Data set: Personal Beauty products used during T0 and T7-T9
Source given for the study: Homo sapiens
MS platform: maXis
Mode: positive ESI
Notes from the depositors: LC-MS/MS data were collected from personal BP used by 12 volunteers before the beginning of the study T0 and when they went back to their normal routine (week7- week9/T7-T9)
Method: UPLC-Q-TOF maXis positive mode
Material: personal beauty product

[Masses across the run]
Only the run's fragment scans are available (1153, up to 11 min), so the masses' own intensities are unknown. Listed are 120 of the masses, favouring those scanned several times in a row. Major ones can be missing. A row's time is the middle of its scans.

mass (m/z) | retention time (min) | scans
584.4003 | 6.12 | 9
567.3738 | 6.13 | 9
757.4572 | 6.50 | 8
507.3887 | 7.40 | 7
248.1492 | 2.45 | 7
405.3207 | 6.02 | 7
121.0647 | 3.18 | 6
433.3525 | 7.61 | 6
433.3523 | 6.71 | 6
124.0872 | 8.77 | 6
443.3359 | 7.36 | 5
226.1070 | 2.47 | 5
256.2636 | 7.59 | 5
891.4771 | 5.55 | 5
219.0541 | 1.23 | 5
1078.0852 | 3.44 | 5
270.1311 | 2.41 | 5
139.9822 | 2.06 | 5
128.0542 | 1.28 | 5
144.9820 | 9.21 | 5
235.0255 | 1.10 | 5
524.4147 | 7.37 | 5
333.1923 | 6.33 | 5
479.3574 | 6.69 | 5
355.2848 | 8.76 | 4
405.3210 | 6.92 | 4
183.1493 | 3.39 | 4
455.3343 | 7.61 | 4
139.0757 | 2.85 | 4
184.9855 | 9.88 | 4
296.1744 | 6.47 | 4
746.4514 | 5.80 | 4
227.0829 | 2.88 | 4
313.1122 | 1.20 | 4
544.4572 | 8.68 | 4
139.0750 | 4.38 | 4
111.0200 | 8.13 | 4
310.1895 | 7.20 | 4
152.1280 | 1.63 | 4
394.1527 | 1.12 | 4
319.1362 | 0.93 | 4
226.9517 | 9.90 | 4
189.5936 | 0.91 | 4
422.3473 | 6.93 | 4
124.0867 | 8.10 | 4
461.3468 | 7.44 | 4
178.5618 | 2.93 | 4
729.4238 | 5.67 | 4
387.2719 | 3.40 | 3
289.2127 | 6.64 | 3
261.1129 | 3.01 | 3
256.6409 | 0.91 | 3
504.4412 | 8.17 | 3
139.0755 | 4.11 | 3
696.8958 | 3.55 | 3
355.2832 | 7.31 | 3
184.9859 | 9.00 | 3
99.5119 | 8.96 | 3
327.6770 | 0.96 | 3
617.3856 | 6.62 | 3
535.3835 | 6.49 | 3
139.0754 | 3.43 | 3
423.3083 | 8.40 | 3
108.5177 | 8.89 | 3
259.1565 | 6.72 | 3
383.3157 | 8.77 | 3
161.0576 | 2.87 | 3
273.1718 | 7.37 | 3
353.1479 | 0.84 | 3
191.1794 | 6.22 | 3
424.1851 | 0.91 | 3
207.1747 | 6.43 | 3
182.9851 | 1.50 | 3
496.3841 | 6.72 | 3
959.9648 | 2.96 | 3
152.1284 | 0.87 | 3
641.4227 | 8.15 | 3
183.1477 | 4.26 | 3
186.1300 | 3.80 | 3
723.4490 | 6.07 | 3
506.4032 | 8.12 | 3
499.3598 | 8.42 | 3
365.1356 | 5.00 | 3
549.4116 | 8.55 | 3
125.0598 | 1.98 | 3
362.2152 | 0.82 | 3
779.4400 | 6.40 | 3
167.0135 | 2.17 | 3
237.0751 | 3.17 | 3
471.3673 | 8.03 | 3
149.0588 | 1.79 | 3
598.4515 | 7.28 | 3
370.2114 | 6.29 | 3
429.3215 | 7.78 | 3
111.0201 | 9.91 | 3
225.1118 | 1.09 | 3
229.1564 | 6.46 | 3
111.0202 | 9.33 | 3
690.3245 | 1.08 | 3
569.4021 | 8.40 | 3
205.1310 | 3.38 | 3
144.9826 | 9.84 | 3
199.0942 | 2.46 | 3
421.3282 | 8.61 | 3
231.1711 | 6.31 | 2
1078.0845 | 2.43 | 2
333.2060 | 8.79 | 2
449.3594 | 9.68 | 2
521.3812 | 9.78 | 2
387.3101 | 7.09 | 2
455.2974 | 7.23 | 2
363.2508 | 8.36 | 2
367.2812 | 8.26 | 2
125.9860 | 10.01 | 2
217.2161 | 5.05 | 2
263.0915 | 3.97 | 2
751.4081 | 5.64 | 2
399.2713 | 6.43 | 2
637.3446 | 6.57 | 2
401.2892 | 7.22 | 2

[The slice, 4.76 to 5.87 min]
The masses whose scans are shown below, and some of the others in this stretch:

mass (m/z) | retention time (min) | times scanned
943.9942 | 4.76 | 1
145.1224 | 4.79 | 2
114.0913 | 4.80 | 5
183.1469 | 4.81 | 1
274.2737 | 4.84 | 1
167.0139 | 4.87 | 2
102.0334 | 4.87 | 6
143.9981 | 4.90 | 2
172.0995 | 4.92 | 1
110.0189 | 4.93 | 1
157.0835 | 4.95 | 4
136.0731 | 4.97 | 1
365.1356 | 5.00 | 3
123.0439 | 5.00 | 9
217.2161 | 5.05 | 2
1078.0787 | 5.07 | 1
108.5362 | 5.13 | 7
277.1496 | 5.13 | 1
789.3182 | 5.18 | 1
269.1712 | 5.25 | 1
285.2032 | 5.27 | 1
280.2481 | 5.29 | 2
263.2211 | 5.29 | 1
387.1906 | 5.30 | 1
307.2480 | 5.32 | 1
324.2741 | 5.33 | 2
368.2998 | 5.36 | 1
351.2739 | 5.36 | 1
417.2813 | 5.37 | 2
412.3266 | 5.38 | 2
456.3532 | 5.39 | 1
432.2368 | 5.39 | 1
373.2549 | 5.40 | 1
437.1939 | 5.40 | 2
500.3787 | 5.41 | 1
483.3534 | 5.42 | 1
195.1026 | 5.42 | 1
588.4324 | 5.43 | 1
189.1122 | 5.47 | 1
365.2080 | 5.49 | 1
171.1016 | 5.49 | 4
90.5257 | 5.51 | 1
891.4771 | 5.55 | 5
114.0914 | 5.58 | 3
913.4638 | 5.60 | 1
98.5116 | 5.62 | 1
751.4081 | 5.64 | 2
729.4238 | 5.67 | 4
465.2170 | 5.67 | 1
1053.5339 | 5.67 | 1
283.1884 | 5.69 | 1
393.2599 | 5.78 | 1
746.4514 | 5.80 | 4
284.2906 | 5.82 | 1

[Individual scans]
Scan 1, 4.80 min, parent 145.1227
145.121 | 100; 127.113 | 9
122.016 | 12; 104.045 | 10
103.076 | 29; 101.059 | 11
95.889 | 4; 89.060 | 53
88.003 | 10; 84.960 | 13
C8H17O2+; most likely C8H16O2 as [M+H]+. No structure assigned. Estimated probability 0.96. Class: Fatty Acyls.
Structure candidates for C8H16O2 [M+H]+, most likely first: 46% octanoate, CCCCCCCC(=O)O; 9% 6-Methylheptanoic acid, CC(C)CCCCC(=O)O; 5% Methyl heptanoate, CCCCCCC(=O)OC; 4% 2-Methylheptanoic acid, CCCCCC(C)C(=O)O; 4% 5-Methylheptanoic acid, CCC(C)CCCC(=O)O; 32% not listed
Annotated peaks: 101.059: C5H9O2+ loss of C3H8; 103.076: C5H11O2+ loss of C3H6; 127.113: C8H15O+ loss of H2O; 145.121: precursor

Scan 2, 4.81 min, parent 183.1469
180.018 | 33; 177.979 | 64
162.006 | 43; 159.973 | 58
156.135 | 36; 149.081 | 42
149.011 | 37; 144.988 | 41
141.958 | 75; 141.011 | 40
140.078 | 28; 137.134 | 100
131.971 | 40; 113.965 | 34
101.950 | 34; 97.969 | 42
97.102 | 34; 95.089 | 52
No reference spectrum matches. No formula scored well. Losses from the precursor: HCN to 156.135.

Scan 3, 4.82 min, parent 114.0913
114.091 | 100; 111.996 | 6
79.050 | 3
Ion formula probably C6H12NO+. A better scan would help confirm this.

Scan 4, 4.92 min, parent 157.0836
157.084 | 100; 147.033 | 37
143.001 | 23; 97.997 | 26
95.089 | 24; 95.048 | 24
Ion formula probably C6H14NaO3+. Another ion of the same compound would help confirm this.

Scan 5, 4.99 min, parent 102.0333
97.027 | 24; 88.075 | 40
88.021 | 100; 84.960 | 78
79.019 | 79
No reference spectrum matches. No formula scored well.

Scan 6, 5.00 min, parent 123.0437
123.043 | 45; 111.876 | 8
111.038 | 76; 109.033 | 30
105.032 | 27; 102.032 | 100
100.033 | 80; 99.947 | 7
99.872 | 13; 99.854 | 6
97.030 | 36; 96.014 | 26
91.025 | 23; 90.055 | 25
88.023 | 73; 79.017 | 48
Ion formula probably C7H7O2+. This spectrum alone may not be enough to confirm it. Much of the strong signal is not assigned to this ion.

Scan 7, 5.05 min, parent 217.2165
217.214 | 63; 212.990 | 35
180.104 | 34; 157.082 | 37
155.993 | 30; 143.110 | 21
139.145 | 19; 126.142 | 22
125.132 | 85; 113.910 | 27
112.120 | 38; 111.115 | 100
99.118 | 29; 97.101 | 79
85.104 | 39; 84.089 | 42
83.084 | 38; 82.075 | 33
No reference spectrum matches. No formula scored well. Small ions: 99.118 C7H15+.

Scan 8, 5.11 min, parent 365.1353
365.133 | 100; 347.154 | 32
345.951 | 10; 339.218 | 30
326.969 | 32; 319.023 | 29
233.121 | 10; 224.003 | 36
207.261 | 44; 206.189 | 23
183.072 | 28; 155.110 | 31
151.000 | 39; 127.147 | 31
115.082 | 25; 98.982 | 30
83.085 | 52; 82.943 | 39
Possibly a dimer of the ion at 183.072. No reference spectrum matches. No formula scored well. Small ions: 127.147 C9H19+, 83.085 C6H11+.

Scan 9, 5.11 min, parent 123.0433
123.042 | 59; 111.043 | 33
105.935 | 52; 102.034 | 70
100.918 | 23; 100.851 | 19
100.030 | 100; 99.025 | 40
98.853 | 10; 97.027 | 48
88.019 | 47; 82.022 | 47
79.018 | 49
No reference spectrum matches. No formula scored well. Small ions: 79.018 C5H3O+.

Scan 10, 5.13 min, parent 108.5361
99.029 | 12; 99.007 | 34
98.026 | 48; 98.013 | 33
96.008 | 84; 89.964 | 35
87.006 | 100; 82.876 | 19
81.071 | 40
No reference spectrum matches. No formula scored well.

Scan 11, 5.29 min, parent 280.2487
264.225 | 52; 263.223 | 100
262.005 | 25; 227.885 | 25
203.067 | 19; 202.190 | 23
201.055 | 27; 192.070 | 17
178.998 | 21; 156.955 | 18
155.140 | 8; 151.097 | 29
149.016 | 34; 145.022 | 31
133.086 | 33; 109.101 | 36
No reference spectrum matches. No formula scored well. Losses from the precursor: NH3 to 263.223.

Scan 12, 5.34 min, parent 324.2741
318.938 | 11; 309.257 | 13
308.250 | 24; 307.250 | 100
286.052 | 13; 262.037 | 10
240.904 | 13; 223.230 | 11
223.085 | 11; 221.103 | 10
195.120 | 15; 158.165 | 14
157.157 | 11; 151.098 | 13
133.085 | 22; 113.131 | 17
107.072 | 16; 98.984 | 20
Ion formula probably C16H38NO5+. Much of the strong signal is not assigned to this ion.

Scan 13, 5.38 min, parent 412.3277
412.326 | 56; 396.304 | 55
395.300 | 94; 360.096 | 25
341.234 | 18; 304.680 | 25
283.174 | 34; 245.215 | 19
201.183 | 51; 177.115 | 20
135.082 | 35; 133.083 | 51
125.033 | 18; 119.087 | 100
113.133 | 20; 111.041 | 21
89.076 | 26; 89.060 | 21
Ion formula probably C20H46NO7+. Much of the strong signal is not assigned to this ion.

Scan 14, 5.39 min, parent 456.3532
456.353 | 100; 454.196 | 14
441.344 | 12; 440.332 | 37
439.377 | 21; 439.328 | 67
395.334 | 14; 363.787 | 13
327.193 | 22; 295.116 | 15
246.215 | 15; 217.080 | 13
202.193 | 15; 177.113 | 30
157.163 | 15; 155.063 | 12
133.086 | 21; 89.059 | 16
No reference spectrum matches. No formula scored well. Losses from the precursor: NH3 to 439.328. Small ions: 89.059 C4H9O2+. Commonly read as 89.059 (polyethylene glycol unit), though other structures fit.

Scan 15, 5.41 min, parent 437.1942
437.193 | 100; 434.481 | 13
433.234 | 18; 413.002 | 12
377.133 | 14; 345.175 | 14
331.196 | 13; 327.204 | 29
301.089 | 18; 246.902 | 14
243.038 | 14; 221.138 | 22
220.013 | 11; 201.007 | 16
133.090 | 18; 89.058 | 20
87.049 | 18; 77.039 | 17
Ion formula probably C24H30NaO6+. Another ion of the same compound would help confirm this.

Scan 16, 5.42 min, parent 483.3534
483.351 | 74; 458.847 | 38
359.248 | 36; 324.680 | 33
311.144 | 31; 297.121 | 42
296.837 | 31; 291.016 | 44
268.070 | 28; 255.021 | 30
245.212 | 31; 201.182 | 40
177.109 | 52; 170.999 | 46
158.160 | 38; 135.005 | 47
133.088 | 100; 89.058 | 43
Ion formula probably C24H51O9+. This spectrum alone may not be enough to confirm it. Much of the strong signal is not assigned to this ion.

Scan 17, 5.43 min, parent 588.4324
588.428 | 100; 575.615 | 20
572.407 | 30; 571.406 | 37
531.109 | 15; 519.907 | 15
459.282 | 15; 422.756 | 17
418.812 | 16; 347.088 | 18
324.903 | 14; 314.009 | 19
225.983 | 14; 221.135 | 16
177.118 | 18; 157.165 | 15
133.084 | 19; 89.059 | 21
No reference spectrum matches. No formula scored well. Losses from the precursor: NH3 to 571.406. Small ions: 89.059 C4H9O2+. Commonly read as 89.059 (polyethylene glycol unit), though other structures fit.

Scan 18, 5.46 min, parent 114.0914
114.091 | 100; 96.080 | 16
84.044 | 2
C6H12NO+; most likely C6H11NO as [M+H]+. No structure assigned. A better scan would help confirm this. Estimated probability 0.70.
Annotated peaks: 84.044: C4H6NO+ loss of C2H6; 96.080: C6H10N+ loss of H2O; 114.091: precursor

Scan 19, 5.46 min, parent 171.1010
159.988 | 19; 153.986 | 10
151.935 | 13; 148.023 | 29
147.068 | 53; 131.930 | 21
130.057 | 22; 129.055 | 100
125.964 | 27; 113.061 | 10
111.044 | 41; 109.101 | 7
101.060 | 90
Composition C9H15O3+; not identified further. A better scan would help confirm this. Estimated probability 0.98.
Structure candidates for C9H16O4 [M+H-H2O]+, most likely first: 10% 6-oxo-6-propoxyhexanoic acid, CCCOC(=O)CCCCC(=O)O; 4% 6-oxo-6-propan-2-yloxyhexanoic acid, CC(C)OC(=O)CCCCC(=O)O; 86% not listed
Annotated peaks: 101.060: C5H9O2+ loss of C4H6O; 109.101: C8H13+ loss of CH2O3; 111.044: C6H7O2+ loss of C3H8O; 129.055: C6H9O3+ loss of C3H6

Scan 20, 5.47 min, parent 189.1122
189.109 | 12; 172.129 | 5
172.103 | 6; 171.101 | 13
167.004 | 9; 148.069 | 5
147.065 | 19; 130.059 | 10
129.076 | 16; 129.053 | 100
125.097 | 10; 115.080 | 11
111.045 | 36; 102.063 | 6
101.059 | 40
Composition C9H17O4+; not identified further. Another ion of the same compound would help confirm this. Much of the strong signal is not assigned to this ion.

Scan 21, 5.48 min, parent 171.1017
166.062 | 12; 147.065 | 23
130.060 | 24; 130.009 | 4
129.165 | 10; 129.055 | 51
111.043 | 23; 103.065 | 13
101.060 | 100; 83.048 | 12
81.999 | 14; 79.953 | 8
Composition C9H15O3+; not identified further. A better scan would help confirm this. Estimated probability 0.98.
Annotated peaks: 83.048: C5H7O+ loss of C4H8O2; 101.060: C5H9O2+ loss of C4H6O; 111.043: C6H7O2+ loss of C3H8O; 129.055: C6H9O3+ loss of C3H6

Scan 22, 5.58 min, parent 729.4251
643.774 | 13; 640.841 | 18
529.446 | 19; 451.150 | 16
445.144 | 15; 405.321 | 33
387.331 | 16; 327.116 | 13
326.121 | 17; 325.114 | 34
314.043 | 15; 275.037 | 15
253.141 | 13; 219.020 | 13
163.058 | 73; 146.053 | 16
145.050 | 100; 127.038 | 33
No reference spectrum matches. No formula scored well. Losses from the precursor: C12H20O10 to 405.321.

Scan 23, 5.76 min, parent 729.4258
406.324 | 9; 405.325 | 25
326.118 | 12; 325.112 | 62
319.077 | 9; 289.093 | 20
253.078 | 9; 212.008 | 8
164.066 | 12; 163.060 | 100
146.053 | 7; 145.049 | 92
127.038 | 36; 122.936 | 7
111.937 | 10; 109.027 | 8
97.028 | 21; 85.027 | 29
Ion formula probably C34H65O16+. Estimated probability 0.54.
Structure candidates for C34H64O16 [M+H]+, most likely first: 13% CCCCCCCCCCCCCCCCOC1OC(CO)C(OC2OC(CO)C(OC3OC(CO)C(O)C(O)C3O)C(O)C2O)C(O)C1O; 3% CCCCCCCCCCCCCCCCC(=O)C(O)C(O)C(O)C(O)COC1OC(COC2OC(CO)C(O)C(O)C2O)C(O)C(O)C1O; 3% CCCCCCCCCCCCCCCCOC1C(OCC(O)C(O)C(O)C(O)C=O)OC(COC2OC(CO)C(O)C(O)C2O)C(O)C1O; 81% not listed
Annotated peaks: 85.027: C4H5O2+; 97.028: C5H5O2+; 109.027: C6H5O2+; 127.038: C6H7O3+; 145.049: C6H9O4+; 163.060: C6H11O5+; 289.093: C12H17O8+; 325.112: C12H21O10+

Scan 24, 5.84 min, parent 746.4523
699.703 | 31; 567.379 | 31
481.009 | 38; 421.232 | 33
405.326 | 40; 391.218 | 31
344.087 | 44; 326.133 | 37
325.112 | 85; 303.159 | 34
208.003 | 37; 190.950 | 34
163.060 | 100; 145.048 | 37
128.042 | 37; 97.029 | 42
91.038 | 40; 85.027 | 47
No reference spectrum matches. No formula scored well. Small ions: 97.029 C5H5O2+, 91.038 C3H7O3+.

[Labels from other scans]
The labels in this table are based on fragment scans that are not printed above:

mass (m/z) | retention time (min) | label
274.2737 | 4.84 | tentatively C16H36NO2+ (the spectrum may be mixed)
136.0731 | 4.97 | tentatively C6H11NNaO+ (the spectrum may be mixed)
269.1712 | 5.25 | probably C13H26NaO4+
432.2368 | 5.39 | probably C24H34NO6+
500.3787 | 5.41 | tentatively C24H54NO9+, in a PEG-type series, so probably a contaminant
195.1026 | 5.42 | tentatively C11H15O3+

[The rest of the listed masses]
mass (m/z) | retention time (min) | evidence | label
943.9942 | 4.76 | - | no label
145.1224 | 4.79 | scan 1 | probably C8H16O2 [M+H]+
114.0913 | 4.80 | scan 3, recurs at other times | tentatively C6H12NO+ (perhaps background, or a peak's tail)
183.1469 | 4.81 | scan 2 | no label
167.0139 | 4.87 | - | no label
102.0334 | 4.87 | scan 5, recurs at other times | no label (perhaps background, or a peak's tail)
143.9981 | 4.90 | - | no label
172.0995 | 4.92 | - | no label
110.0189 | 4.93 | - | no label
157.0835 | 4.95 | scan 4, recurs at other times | tentatively C6H14NaO3+ (perhaps background, or a peak's tail)
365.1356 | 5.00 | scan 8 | no label
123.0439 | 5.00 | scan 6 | tentatively C7H7O2+ (the spectrum may be mixed)
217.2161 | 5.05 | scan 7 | no label
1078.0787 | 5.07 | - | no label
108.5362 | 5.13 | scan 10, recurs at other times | no label (perhaps background, or a peak's tail)
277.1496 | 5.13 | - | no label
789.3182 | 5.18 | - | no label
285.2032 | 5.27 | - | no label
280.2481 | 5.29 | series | likely a PEG-type polymer or detergent, in a series with steps of C2H4O
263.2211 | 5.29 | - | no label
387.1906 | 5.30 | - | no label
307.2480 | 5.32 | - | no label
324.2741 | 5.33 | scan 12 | tentatively C16H38NO5+ (the spectrum may be mixed), in a PEG-type series, so probably a contaminant
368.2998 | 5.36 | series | likely a PEG-type polymer or detergent, in a series with steps of C2H4O
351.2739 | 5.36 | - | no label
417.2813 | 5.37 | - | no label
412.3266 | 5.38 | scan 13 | tentatively C20H46NO7+ (the spectrum may be mixed), in a PEG-type series, so probably a contaminant
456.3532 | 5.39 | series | likely a PEG-type polymer or detergent, in a series with steps of C2H4O
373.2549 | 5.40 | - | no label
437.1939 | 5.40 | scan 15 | tentatively C24H30NaO6+
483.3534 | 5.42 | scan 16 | tentatively C24H51O9+ (the spectrum may be mixed)
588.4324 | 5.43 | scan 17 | no label
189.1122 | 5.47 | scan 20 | probably C9H17O4+ (the spectrum may be mixed)
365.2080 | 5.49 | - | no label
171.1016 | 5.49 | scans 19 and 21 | probably C9H15O3+
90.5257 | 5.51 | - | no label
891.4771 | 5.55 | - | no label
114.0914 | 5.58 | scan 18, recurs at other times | probably C6H11NO [M+H]+ (perhaps background, or a peak's tail)
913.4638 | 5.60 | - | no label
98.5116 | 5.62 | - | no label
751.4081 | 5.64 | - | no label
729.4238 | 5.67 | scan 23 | tentatively C34H65O16+
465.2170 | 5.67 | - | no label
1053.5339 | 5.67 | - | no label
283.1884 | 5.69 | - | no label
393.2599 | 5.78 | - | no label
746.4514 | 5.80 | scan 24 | no label
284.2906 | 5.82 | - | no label